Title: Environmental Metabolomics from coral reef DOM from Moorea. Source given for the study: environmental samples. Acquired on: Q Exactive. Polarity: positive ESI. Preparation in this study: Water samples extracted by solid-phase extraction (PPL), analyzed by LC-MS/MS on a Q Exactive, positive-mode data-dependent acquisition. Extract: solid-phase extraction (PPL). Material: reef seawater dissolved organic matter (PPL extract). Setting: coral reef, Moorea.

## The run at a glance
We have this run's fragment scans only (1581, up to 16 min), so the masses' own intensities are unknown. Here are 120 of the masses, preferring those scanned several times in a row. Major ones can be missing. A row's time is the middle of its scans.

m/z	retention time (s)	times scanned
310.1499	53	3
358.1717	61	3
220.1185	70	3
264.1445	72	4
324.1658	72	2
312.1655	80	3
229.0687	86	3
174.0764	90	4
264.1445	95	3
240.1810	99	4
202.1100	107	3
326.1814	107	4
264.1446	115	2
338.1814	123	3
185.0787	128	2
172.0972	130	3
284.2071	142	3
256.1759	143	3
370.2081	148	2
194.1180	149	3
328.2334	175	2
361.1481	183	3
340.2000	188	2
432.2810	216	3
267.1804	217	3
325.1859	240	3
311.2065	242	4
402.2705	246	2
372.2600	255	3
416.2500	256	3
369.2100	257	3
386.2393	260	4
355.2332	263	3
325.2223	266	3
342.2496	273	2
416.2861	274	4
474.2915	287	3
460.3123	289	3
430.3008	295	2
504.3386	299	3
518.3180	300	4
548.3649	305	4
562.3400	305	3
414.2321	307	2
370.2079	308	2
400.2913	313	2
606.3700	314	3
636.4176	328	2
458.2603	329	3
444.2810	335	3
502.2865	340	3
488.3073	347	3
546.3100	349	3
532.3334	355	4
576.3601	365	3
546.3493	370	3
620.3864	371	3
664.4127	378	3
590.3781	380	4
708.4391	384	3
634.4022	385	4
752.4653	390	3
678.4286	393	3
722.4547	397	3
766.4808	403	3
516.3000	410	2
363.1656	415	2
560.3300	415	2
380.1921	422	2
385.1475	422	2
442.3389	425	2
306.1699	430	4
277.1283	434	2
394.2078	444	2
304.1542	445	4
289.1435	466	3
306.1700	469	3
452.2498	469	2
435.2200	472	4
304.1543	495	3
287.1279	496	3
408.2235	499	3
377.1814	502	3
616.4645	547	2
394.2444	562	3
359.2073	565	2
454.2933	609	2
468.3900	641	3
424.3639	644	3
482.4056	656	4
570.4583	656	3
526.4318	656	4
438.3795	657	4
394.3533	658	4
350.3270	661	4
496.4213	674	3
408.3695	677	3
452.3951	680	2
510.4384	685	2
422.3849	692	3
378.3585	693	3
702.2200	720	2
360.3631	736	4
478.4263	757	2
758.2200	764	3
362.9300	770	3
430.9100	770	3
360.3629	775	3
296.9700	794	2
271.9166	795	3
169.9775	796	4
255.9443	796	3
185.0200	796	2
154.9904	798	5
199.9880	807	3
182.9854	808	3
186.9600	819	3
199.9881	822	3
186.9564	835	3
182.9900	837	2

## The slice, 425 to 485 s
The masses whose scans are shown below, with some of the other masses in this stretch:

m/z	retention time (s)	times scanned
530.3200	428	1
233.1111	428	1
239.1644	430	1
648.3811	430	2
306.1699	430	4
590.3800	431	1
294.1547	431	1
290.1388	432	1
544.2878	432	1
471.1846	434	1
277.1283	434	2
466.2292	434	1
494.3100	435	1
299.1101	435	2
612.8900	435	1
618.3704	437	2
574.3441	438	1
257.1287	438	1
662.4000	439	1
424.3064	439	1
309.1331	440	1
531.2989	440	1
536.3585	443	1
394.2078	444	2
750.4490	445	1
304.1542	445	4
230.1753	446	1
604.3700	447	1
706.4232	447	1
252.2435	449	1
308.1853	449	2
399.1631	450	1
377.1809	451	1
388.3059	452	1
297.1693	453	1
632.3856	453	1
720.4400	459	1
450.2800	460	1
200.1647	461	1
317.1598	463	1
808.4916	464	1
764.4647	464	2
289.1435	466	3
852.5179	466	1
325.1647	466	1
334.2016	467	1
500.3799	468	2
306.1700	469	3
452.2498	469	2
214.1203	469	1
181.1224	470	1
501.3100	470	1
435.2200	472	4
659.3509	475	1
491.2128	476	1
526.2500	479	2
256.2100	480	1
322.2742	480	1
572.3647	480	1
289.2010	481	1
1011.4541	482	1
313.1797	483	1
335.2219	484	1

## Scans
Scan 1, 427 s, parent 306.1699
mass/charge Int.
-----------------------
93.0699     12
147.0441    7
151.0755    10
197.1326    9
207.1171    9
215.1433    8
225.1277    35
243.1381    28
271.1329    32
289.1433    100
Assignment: Ion C17H24NO4+, likely [M+NH4]+ of C17H20O4; structure open. Estimated probability 0.99.
Fragment ions: 93.0699: C7H9+ | 147.0441: C9H7O2+ (C8H17NO2 lost) | 151.0755: C9H11O2+ (C8H13NO2 lost) | 197.1326: C15H17+ (C2H7NO4 lost) | 207.1171: C16H15+ | 215.1433: C15H19O+ (C2H5NO3 lost) | 225.1277: C16H17O+ | 243.1381: C16H19O2+ (CH5NO2 lost) | 271.1329: C17H19O3+ (H2O + NH3 lost) | 289.1433: C17H21O4+ (NH3 lost)

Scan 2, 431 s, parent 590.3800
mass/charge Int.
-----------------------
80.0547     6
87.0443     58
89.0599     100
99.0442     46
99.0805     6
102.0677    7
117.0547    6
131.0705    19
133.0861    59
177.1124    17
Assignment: Small ions: 131.0705 C6H11O3+, 117.0547 C5H9O3+, 99.0805 C6H11O+, 99.0442 C5H7O2+, 89.0599 C4H9O2+, 87.0443 C4H7O2+.

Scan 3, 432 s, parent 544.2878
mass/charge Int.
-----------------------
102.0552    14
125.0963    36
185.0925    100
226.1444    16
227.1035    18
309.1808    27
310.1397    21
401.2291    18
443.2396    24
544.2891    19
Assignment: Small ions: 125.0963 C8H13O+, 102.0552 C4H8NO2+. Tentative formulas, best first: C25H42N3O10+ 0.21.

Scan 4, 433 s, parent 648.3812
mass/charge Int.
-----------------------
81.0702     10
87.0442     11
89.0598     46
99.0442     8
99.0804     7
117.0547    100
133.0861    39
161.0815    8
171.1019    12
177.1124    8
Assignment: Ion C28H58NO15+, likely [M+NH4]+ of C28H54O15; structure open. Estimated probability 0.99. Likely class: Carboxylic acids and derivatives.
Fragment ions: 81.0702: C6H9+ | 87.0442: C4H7O2+ | 89.0598: C4H9O2+ | 99.0442: C5H7O2+ | 99.0804: C6H11O+ | 117.0547: C5H9O3+ | 161.0815: C7H13O4+ | 171.1019: C9H15O3+ | 177.1124: C8H17O4+

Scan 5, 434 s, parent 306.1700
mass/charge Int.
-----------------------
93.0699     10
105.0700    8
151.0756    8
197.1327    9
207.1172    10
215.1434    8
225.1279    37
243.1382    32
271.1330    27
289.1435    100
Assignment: Ion C17H24NO4+, likely [M+NH4]+ of C17H20O4; structure open. Estimated probability 0.99.
Fragment ions: 93.0699: C7H9+ | 105.0700: C8H9+ | 151.0756: C9H11O2+ (C8H13NO2 lost) | 197.1327: C15H17+ (C2H7NO4 lost) | 207.1172: C16H15+ | 215.1434: C15H19O+ (C2H5NO3 lost) | 225.1279: C16H17O+ | 243.1382: C16H19O2+ (CH5NO2 lost) | 271.1330: C17H19O3+ (H2O + NH3 lost) | 289.1435: C17H21O4+ (NH3 lost)

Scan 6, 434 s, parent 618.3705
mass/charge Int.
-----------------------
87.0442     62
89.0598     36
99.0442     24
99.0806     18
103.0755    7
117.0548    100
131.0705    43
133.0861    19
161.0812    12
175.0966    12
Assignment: Ion C27H56NO14+, likely [M+NH4]+ of C27H52O14; structure open. Estimated probability 1.00.
Fragment ions: 87.0442: C4H7O2+ | 89.0598: C4H9O2+ | 99.0442: C5H7O2+ | 99.0806: C6H11O+ | 103.0755: C5H11O2+ | 117.0548: C5H9O3+ | 131.0705: C6H11O3+ | 161.0812: C7H13O4+ | 175.0966: C8H15O4+

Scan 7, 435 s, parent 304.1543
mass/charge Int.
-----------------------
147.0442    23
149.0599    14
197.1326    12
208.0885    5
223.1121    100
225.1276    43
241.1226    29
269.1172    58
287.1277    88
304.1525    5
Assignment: Ion C17H22NO4+, likely [M+NH4]+ of C17H18O4; structure open. Estimated probability 0.96.
Fragment ions: 147.0442: C9H7O2+ (C8H15NO2 lost) | 149.0599: C9H9O2+ (C8H13NO2 lost) | 197.1326: C15H17+ (C2H5NO4 lost) | 223.1121: C16H15O+ | 225.1276: C16H17O+ (CH5NO3 lost) | 241.1226: C16H17O2+ (CH5NO2 lost) | 269.1172: C17H17O3+ (H2O + NH3 lost) | 287.1277: C17H19O4+ (NH3 lost) | 304.1525: precursor

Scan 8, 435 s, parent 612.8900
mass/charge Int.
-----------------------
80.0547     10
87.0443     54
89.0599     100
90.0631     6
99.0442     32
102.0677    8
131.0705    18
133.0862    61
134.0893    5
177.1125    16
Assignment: Small ions: 131.0705 C6H11O3+, 99.0442 C5H7O2+, 89.0599 C4H9O2+, 87.0443 C4H7O2+.

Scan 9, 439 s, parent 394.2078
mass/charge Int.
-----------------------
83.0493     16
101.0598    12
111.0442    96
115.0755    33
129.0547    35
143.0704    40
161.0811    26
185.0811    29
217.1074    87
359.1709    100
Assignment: Ion C17H32NO9+, likely [M+NH4]+ of C17H28O9; structure open. Estimated probability 1.00.
Fragment ions: 83.0493: C5H7O+ | 101.0598: C5H9O2+ | 111.0442: C6H7O2+ | 115.0755: C6H11O2+ | 129.0547: C6H9O3+ | 143.0704: C7H11O3+ | 161.0811: C7H13O4+ | 185.0811: C9H13O4+ | 217.1074: C10H17O5+ (C7H15NO4 lost) | 359.1709: C17H27O8+ (H2O + NH3 lost)

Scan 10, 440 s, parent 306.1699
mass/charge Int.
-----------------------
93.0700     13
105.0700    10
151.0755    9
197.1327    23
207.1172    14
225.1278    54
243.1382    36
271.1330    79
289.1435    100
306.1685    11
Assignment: Ion C17H24NO4+, likely [M+NH4]+ of C17H20O4; structure open. Estimated probability 0.99.
Fragment ions: 93.0700: C7H9+ | 105.0700: C8H9+ | 151.0755: C9H11O2+ (C8H13NO2 lost) | 197.1327: C15H17+ (C2H7NO4 lost) | 207.1172: C16H15+ | 225.1278: C16H17O+ | 243.1382: C16H19O2+ (CH5NO2 lost) | 271.1330: C17H19O3+ (H2O + NH3 lost) | 289.1435: C17H21O4+ (NH3 lost) | 306.1685: precursor

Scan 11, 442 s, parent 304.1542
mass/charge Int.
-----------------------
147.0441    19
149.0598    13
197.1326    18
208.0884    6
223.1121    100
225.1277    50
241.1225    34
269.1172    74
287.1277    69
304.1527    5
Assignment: Ion C17H22NO4+, likely [M+NH4]+ of C17H18O4; structure open. Estimated probability 0.96.
Fragment ions: 147.0441: C9H7O2+ (C8H15NO2 lost) | 149.0598: C9H9O2+ (C8H13NO2 lost) | 197.1326: C15H17+ (C2H5NO4 lost) | 223.1121: C16H15O+ | 225.1277: C16H17O+ (CH5NO3 lost) | 241.1225: C16H17O2+ (CH5NO2 lost) | 269.1172: C17H17O3+ (H2O + NH3 lost) | 287.1277: C17H19O4+ (NH3 lost) | 304.1527: precursor

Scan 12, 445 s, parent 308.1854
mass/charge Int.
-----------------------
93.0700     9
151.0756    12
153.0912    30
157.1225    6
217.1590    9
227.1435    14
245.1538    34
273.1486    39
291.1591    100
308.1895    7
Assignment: Ion C17H26NO4+, likely [M+NH4]+ of C17H22O4; structure open. Estimated probability 0.99.
Fragment ions: 93.0700: C7H9+ | 151.0756: C9H11O2+ (C8H15NO2 lost) | 153.0912: C9H13O2+ (C8H13NO2 lost) | 157.1225: C9H17O2+ (C8H9NO2 lost) | 217.1590: C15H21O+ (C2H5NO3 lost) | 227.1435: C16H19O+ | 245.1538: C16H21O2+ (CH5NO2 lost) | 273.1486: C17H21O3+ (H2O + NH3 lost) | 291.1591: C17H23O4+ (NH3 lost) | 308.1895: precursor

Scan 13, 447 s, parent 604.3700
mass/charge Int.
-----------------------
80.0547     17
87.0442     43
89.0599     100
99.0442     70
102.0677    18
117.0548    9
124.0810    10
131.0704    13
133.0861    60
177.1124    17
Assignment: Tentative formulas, best first: C30H54NO11+ 0.68. Assuming C30H54NO11+: fragments: 177.1124 C8H17O4+, 131.0704 C6H11O3+, 117.0548 C5H9O3+, 99.0442 C5H7O2+, 89.0599 C4H9O2+, 87.0442 C4H7O2+.

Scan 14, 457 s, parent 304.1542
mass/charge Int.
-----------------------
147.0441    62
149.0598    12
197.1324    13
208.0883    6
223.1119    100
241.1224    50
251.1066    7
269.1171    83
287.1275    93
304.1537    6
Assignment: Ion C17H22NO4+, likely [M+NH4]+ of C17H18O4; structure open. Estimated probability 0.96.
Fragment ions: 147.0441: C9H7O2+ (C8H15NO2 lost) | 149.0598: C9H9O2+ (C8H13NO2 lost) | 197.1324: C15H17+ (C2H5NO4 lost) | 223.1119: C16H15O+ | 241.1224: C16H17O2+ (CH5NO2 lost) | 251.1066: C17H15O2+ (2 H2O + NH3 lost) | 269.1171: C17H17O3+ (H2O + NH3 lost) | 287.1275: C17H19O4+ (NH3 lost) | 304.1537: precursor

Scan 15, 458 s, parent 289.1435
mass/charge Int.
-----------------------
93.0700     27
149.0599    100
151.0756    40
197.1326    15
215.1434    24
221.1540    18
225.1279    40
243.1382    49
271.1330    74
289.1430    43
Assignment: Ion formula C17H21O4+; adduct and structure open. Estimated probability 1.00.
Fragment ions: 93.0700: C7H9+ (C10H12O4 lost) | 149.0599: C9H9O2+ (C8H12O2 lost) | 151.0756: C9H11O2+ (C8H10O2 lost) | 197.1326: C15H17+ (C2H4O4 lost) | 215.1434: C15H19O+ (C2H2O3 lost) | 225.1279: C16H17O+ (CH2O2 + H2O lost) | 243.1382: C16H19O2+ (CH2O2 lost) | 271.1330: C17H19O3+ (H2O lost) | 289.1430: precursor

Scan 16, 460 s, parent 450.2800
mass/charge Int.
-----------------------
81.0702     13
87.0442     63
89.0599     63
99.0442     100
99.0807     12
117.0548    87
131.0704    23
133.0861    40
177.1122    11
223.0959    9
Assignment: Small ions: 131.0704 C6H11O3+, 117.0548 C5H9O3+, 99.0807 C6H11O+, 99.0442 C5H7O2+, 89.0599 C4H9O2+, 87.0442 C4H7O2+, 81.0702 C6H9+.

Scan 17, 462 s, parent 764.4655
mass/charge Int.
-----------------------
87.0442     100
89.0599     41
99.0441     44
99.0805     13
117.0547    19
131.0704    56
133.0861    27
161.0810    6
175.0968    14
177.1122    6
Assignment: Ion C34H70NO17+, likely [M+NH4]+ of C34H66O17; structure open. Estimated probability 0.96.
Fragment ions: 87.0442: C4H7O2+ | 89.0599: C4H9O2+ | 99.0441: C5H7O2+ | 99.0805: C6H11O+ | 117.0547: C5H9O3+ | 131.0704: C6H11O3+ | 161.0810: C7H13O4+ | 175.0968: C8H15O4+ | 177.1122: C8H17O4+
Chance of each structure for C34H66O17 [M+NH4]+: COC(=O)CCOCCOCCOCCOCCOCCOCCOCCOCCOCCOCCOCCOCCOCC(=O)OC(C)(C)C: 0.16 | C=COCCOCCOCCOCCOCCOCCOCCOCCOCCOCCOCCOCCOCCOCCOCCC(=O)OC (in silico): 0.07 | something else: 0.77

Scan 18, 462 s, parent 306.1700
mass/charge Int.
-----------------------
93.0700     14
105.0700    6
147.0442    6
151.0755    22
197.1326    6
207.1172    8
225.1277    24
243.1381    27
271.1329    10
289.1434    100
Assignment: Ion C17H24NO4+, likely [M+NH4]+ of C17H20O4; structure open. Estimated probability 0.99.
Fragment ions: 93.0700: C7H9+ | 105.0700: C8H9+ | 147.0442: C9H7O2+ (C8H17NO2 lost) | 151.0755: C9H11O2+ (C8H13NO2 lost) | 197.1326: C15H17+ (C2H7NO4 lost) | 207.1172: C16H15+ | 225.1277: C16H17O+ | 243.1381: C16H19O2+ (CH5NO2 lost) | 271.1329: C17H19O3+ (H2O + NH3 lost) | 289.1434: C17H21O4+ (NH3 lost)

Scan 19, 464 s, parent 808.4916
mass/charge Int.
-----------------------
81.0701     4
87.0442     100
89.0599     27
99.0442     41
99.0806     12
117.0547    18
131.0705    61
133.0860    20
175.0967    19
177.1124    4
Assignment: Small ions: 131.0705 C6H11O3+, 117.0547 C5H9O3+, 99.0806 C6H11O+, 99.0442 C5H7O2+, 89.0599 C4H9O2+, 87.0442 C4H7O2+.

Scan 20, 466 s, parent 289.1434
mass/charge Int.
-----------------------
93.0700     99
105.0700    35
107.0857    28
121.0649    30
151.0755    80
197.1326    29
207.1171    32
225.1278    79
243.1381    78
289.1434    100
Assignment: Appears at about the same time as scan 18, and together they fit one molecule, C17H20O4, as [M+NH4]+ there and [M+H]+ here. So this ion is probably C17H21O4+.
Fragment ions: 93.0700: C7H9+ (C10H12O4 lost) | 105.0700: C8H9+ (C9H12O4 lost) | 107.0857: C8H11+ (C9H10O4 lost) | 121.0649: C8H9O+ (C9H12O3 lost) | 151.0755: C9H11O2+ (C8H10O2 lost) | 197.1326: C15H17+ (C2H4O4 lost) | 207.1171: C16H15+ | 225.1278: C16H17O+ (CH2O2 + H2O lost) | 243.1381: C16H19O2+ (CH2O2 lost) | 289.1434: precursor

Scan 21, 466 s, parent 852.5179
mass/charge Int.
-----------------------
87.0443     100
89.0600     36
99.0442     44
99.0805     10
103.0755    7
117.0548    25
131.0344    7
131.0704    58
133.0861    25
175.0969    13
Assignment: Small ions: 131.0704 C6H11O3+, 131.0344 C5H7O4+, 117.0548 C5H9O3+, 103.0755 C5H11O2+, 99.0805 C6H11O+, 99.0442 C5H7O2+, 89.0600 C4H9O2+, 87.0443 C4H7O2+.

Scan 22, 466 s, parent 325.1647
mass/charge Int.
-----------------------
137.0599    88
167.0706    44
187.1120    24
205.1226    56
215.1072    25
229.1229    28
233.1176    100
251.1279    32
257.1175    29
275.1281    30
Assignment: Ion C17H25O6+, likely [M+H]+ of C17H24O6; structure open. Estimated probability 0.86.
Fragment ions: 137.0599: C8H9O2+ (C9H16O4 lost) | 167.0706: C9H11O3+ (C8H14O3 lost) | 187.1120: C13H15O+ (C4H10O5 lost) | 205.1226: C13H17O2+ (C4H8O4 lost) | 215.1072: C14H15O2+ | 229.1229: C15H17O2+ | 233.1176: C14H17O3+ (C3H8O3 lost) | 251.1279: C14H19O4+ (C3H6O2 lost) | 257.1175: C16H17O3+ | 275.1281: C16H19O4+

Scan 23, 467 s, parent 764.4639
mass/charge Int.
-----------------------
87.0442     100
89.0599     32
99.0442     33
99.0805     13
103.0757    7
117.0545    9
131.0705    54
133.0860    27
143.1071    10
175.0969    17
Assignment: Ion C34H70NO17+, likely [M+NH4]+ of C34H66O17; structure open. Estimated probability 0.96.
Fragment ions: 87.0442: C4H7O2+ | 89.0599: C4H9O2+ | 99.0442: C5H7O2+ | 99.0805: C6H11O+ | 103.0757: C5H11O2+ | 117.0545: C5H9O3+ | 131.0705: C6H11O3+ | 143.1071: C8H15O2+ | 175.0969: C8H15O4+
Chance of each structure for C34H66O17 [M+NH4]+: COC(=O)CCOCCOCCOCCOCCOCCOCCOCCOCCOCCOCCOCCOCCOCC(=O)OC(C)(C)C: 0.16 | C=COCCOCCOCCOCCOCCOCCOCCOCCOCCOCCOCCOCCOCCOCCOCCC(=O)OC (in silico): 0.07 | something else: 0.77

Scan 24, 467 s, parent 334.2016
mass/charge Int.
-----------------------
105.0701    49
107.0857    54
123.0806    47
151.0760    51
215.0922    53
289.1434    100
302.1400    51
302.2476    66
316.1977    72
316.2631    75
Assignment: Ion formula C19H28NO4+; adduct and structure open. Estimated probability 0.93.
Fragment ions: 105.0701: C8H9+ | 107.0857: C8H11+ | 123.0806: C8H11O+ | 151.0760: C9H11O2+ (C10H17NO2 lost) | 289.1434: C17H21O4+ (C2H7N lost)

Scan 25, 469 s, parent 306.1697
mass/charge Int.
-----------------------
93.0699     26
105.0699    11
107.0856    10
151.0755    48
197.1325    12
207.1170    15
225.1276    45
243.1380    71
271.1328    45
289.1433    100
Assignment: Ion C17H24NO4+, likely [M+NH4]+ of C17H20O4; structure open. Estimated probability 0.99.
Fragment ions: 93.0699: C7H9+ | 105.0699: C8H9+ | 107.0856: C8H11+ (C9H13NO4 lost) | 151.0755: C9H11O2+ (C8H13NO2 lost) | 197.1325: C15H17+ (C2H7NO4 lost) | 207.1170: C16H15+ | 225.1276: C16H17O+ | 243.1380: C16H19O2+ (CH5NO2 lost) | 271.1328: C17H19O3+ (H2O + NH3 lost) | 289.1433: C17H21O4+ (NH3 lost)

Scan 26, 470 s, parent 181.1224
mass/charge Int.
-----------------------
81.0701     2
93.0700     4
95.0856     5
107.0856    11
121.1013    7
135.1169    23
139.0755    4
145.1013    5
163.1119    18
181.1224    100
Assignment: Level 2: Dihydroactinidiolide | C11H16O2 | [M+H]+ | CC1(C)CCCC2(C)OC(=O)C=C12. (Organoheterocyclic compounds / Benzofurans).
Fragment ions: 81.0701: C6H9+ (C5H8O2 lost) | 93.0700: C7H9+ (C4H8O2 lost) | 95.0856: C7H11+ (C4H6O2 lost) | 107.0856: C8H11+ (C3H6O2 lost) | 121.1013: C9H13+ (C2H4O2 lost) | 135.1169: C10H15+ (CH2O2 lost) | 139.0755: C8H11O2+ (C3H6 lost) | 145.1013: C11H13+ (2 H2O lost) | 163.1119: C11H15O+ (H2O lost) | 181.1224: precursor

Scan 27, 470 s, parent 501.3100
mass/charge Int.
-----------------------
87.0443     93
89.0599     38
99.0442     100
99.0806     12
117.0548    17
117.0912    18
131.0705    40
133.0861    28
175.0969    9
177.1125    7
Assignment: Small ions: 131.0705 C6H11O3+, 117.0912 C6H13O2+, 117.0548 C5H9O3+, 99.0806 C6H11O+, 99.0442 C5H7O2+, 89.0599 C4H9O2+, 87.0443 C4H7O2+.

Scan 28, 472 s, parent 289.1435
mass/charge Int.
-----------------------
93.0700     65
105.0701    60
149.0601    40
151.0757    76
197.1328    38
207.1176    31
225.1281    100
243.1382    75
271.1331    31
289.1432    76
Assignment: Elutes with scan 18, and together they fit one molecule, C17H20O4, as [M+NH4]+ there and [M+H]+ here. The ion is then C17H21O4+.
Fragment ions: 93.0700: C7H9+ (C10H12O4 lost) | 105.0701: C8H9+ (C9H12O4 lost) | 149.0601: C9H9O2+ (C8H12O2 lost) | 151.0757: C9H11O2+ (C8H10O2 lost) | 197.1328: C15H17+ (C2H4O4 lost) | 207.1176: C16H15+ | 225.1281: C16H17O+ (CH2O2 + H2O lost) | 243.1382: C16H19O2+ (CH2O2 lost) | 271.1331: C17H19O3+ (H2O lost) | 289.1432: precursor

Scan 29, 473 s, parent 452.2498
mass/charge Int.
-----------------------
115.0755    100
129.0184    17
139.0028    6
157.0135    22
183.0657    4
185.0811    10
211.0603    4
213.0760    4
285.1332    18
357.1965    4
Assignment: Ion C20H38NO10+, likely [M+NH4]+ of C20H34O10; structure open. Estimated probability 0.97.
Fragment ions: 115.0755: C6H11O2+ | 129.0184: C5H5O4+ | 157.0135: C6H5O5+ | 185.0811: C9H13O4+ | 211.0603: C10H11O5+

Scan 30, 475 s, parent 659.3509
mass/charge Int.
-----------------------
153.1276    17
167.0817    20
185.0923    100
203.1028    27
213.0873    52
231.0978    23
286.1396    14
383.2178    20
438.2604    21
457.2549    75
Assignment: Small ions: 167.0817 C8H11N2O2+, 153.1276 C10H17O+. Tentative formulas, best first: C30H51N4O12+ 0.11.

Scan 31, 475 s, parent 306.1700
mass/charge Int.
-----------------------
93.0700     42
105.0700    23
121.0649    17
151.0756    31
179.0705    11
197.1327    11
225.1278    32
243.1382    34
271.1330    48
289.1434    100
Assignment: Ion C17H24NO4+, likely [M+NH4]+ of C17H20O4; structure open. Estimated probability 0.98.
Fragment ions: 93.0700: C7H9+ | 105.0700: C8H9+ | 121.0649: C8H9O+ (C9H15NO3 lost) | 151.0756: C9H11O2+ (C8H13NO2 lost) | 179.0705: C10H11O3+ (C7H13NO lost) | 197.1327: C15H17+ (C2H7NO4 lost) | 225.1278: C16H17O+ | 243.1382: C16H19O2+ (CH5NO2 lost) | 271.1330: C17H19O3+ (H2O + NH3 lost) | 289.1434: C17H21O4+ (NH3 lost)

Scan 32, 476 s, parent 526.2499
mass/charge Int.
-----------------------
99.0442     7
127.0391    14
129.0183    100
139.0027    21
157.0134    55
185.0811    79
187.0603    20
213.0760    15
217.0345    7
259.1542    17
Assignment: Ion C22H40NO13+, likely [M+NH4]+ of C22H36O13; structure open. Estimated probability 0.96.
Fragment ions: 99.0442: C5H7O2+ | 127.0391: C6H7O3+ | 129.0183: C5H5O4+ | 157.0134: C6H5O5+ | 185.0811: C9H13O4+ | 187.0603: C8H11O5+ | 213.0760: C10H13O5+ | 217.0345: C8H9O7+ | 259.1542: C13H23O5+

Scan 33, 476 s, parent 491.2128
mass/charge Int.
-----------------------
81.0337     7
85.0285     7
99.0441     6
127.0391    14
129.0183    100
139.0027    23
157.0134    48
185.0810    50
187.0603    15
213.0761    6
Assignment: Comes out with scan 32, and the two masses fit one molecule, C22H36O13, as [M+NH4]+ there and [M+H-H2O]+ here. That would make the ion C22H35O12+.
Fragment ions: 81.0337: C5H5O+ | 85.0285: C4H5O2+ | 99.0441: C5H7O2+ | 127.0391: C6H7O3+ | 129.0183: C5H5O4+ | 157.0134: C6H5O5+ | 185.0810: C9H13O4+ | 187.0603: C8H11O5+ | 213.0761: C10H13O5+

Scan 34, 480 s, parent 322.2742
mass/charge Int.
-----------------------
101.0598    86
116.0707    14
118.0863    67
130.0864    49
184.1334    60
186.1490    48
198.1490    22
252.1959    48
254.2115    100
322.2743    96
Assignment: Ion formula C20H36NO2+; adduct and structure open. Estimated probability 0.95.
Fragment ions: 101.0598: C5H9O2+ | 116.0707: C5H10NO2+ | 118.0863: C5H12NO2+ | 130.0864: C6H12NO2+ (C14H24 lost) | 184.1334: C10H18NO2+ (C10H18 lost) | 186.1490: C10H20NO2+ (C10H16 lost) | 198.1490: C11H20NO2+ (C9H16 lost) | 252.1959: C15H26NO2+ (C5H10 lost) | 254.2115: C15H28NO2+ (C5H8 lost) | 322.2743: precursor

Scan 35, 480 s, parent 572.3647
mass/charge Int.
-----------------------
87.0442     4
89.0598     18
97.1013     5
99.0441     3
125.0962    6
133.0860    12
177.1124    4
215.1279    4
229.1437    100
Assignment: Ion C26H54NO12+, likely [M+NH4]+ of C26H50O12; structure open. Estimated probability 0.98.
Fragment ions: 87.0442: C4H7O2+ | 89.0598: C4H9O2+ | 97.1013: C7H13+ | 125.0962: C8H13O+ | 215.1279: C11H19O4+ | 229.1437: C12H21O4+
Chance of each structure for C26H50O12 [M+NH4]+: O=C(CCCCCCCCC(=O)OCCOCCOCCOCCO)OCCOCCOCCOCCO: 0.10 | O=C(O)CCCCCCCCC(=O)OCCOCCOCCOCCOCCOCCOCCOCCO (in silico): 0.08 | COC(=O)CCCCCCCC(=O)OCCOCCOCCOCCOCCOCCOCCOCCO (in silico): 0.06 | something else: 0.76

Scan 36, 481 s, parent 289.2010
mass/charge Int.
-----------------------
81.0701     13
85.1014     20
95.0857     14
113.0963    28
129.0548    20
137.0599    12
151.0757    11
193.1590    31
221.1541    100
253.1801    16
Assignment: Ion C15H29O5+, likely [M+H]+ of C15H28O5; structure open. Estimated probability 0.97.
Fragment ions: 81.0701: C6H9+ | 85.1014: C6H13+ | 95.0857: C7H11+ (C8H18O5 lost) | 113.0963: C7H13O+ (C8H16O4 lost) | 129.0548: C6H9O3+ (C9H20O2 lost) | 137.0599: C8H9O2+ | 151.0757: C9H11O2+ | 193.1590: C13H21O+ | 221.1541: C14H21O2+ | 253.1801: C15H25O3+ (2 H2O lost)

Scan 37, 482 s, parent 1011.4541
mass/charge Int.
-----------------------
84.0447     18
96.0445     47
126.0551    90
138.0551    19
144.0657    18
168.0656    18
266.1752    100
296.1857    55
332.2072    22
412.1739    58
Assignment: Small ions: 168.0656 C8H10NO3+, 144.0657 C6H10NO3+, 138.0551 C7H8NO2+, 126.0551 C6H8NO2+, 96.0445 C5H6NO+, 84.0447 C4H6NO+.

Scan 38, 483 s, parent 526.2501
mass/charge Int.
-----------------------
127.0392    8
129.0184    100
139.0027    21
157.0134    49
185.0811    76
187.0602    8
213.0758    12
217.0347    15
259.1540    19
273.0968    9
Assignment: Ion C22H40NO13+, likely [M+NH4]+ of C22H36O13; structure open. Estimated probability 0.96.
Fragment ions: 127.0392: C6H7O3+ | 129.0184: C5H5O4+ | 157.0134: C6H5O5+ | 185.0811: C9H13O4+ | 187.0602: C8H11O5+ | 213.0758: C10H13O5+ | 217.0347: C8H9O7+ | 259.1540: C13H23O5+ | 273.0968: C12H17O7+

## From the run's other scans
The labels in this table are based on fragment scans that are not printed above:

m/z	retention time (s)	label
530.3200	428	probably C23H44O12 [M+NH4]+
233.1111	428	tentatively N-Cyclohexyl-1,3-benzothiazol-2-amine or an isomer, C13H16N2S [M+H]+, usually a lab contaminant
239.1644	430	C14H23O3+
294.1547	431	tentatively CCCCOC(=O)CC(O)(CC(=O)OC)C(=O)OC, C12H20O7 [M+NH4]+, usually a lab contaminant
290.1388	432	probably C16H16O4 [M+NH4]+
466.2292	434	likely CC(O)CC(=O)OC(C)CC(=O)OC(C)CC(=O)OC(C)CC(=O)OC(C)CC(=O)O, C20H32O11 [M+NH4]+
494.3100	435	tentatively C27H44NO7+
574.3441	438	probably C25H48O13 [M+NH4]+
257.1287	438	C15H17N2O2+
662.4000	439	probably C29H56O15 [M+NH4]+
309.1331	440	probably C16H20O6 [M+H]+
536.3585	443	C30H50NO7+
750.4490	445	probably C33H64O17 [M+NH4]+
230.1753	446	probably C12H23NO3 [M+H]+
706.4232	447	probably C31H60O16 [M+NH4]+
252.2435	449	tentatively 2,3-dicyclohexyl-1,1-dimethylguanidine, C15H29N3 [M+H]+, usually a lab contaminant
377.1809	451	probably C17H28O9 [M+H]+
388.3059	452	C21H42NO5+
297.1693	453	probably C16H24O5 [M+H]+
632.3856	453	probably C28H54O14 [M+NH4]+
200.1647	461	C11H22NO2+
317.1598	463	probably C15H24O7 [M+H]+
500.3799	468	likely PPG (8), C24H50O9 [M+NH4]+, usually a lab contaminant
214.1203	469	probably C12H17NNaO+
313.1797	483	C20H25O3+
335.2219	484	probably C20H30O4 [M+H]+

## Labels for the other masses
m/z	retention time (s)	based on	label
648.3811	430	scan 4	probably C28H54O15 [M+NH4]+
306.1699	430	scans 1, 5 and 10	probably C17H20O4 [M+NH4]+
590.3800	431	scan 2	unassigned
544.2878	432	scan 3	unassigned
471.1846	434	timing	probably [M+Na]+ of the molecule that gives 466.2292 (C20H32O11)
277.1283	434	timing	probably [M+H]+ of the molecule that gives 294.1547 (tentatively CCCCOC(=O)CC(O)(CC(=O)OC)C(=O)OC), usually a lab contaminant
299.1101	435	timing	probably [M+Na]+ of the molecule that gives 294.1547 (tentatively CCCCOC(=O)CC(O)(CC(=O)OC)C(=O)OC), usually a lab contaminant
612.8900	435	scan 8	unassigned
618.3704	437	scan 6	probably C27H52O14 [M+NH4]+
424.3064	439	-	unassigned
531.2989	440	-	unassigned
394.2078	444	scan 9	probably C17H28O9 [M+NH4]+
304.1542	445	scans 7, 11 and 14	probably C17H18O4 [M+NH4]+
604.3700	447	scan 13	unassigned
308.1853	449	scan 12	probably C17H22O4 [M+NH4]+
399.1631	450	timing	probably [M+Na]+ of the molecule that gives 377.1809 (C17H28O9)
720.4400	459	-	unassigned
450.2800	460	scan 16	unassigned
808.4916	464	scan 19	unassigned
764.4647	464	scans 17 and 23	probably C34H66O17 [M+NH4]+
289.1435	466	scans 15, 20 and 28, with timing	probably [M+H]+ of the molecule that gives 306.1700 (C17H20O4)
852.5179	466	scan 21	unassigned
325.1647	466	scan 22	probably C17H24O6 [M+H]+
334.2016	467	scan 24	C19H28NO4+
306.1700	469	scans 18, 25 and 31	probably C17H20O4 [M+NH4]+
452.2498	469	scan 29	probably C20H34O10 [M+NH4]+
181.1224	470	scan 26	putatively Dihydroactinidiolide, C11H16O2 [M+H]+
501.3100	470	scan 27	unassigned
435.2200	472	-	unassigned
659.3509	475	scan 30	unassigned
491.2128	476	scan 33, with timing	probably [M+H-H2O]+ of the molecule that gives 526.2500 (C22H36O13)
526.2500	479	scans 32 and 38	probably C22H36O13 [M+NH4]+
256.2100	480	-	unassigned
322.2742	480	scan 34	C20H36NO2+
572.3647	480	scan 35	probably C26H50O12 [M+NH4]+
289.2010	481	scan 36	probably C15H28O5 [M+H]+
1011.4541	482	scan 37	unassigned

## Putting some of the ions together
- At 431 s, 3 masses probably come from one molecule, tentatively CCCCOC(=O)CC(O)(CC(=O)OC)C(=O)OC (C12H20O7), usually a lab contaminant: 294.1547 [M+NH4]+, 277.1283 [M+H]+ and 299.1101 [M+Na]+.
- At 434 s, 2 masses probably come from one molecule, likely CC(O)CC(=O)OC(C)CC(=O)OC(C)CC(=O)OC(C)CC(=O)OC(C)CC(=O)O (C20H32O11): 466.2292 [M+NH4]+ and 471.1846 [M+Na]+.
- At 451 s, 2 masses probably come from one molecule, C17H28O9: 377.1809 [M+H]+ and 399.1631 [M+Na]+.
- At 469 s, 2 masses probably come from one molecule, C17H20O4: 306.1700 [M+NH4]+ and 289.1435 [M+H]+.
- At 479 s, 2 masses probably come from one molecule, C22H36O13: 526.2500 [M+NH4]+ and 491.2128 [M+H-H2O]+.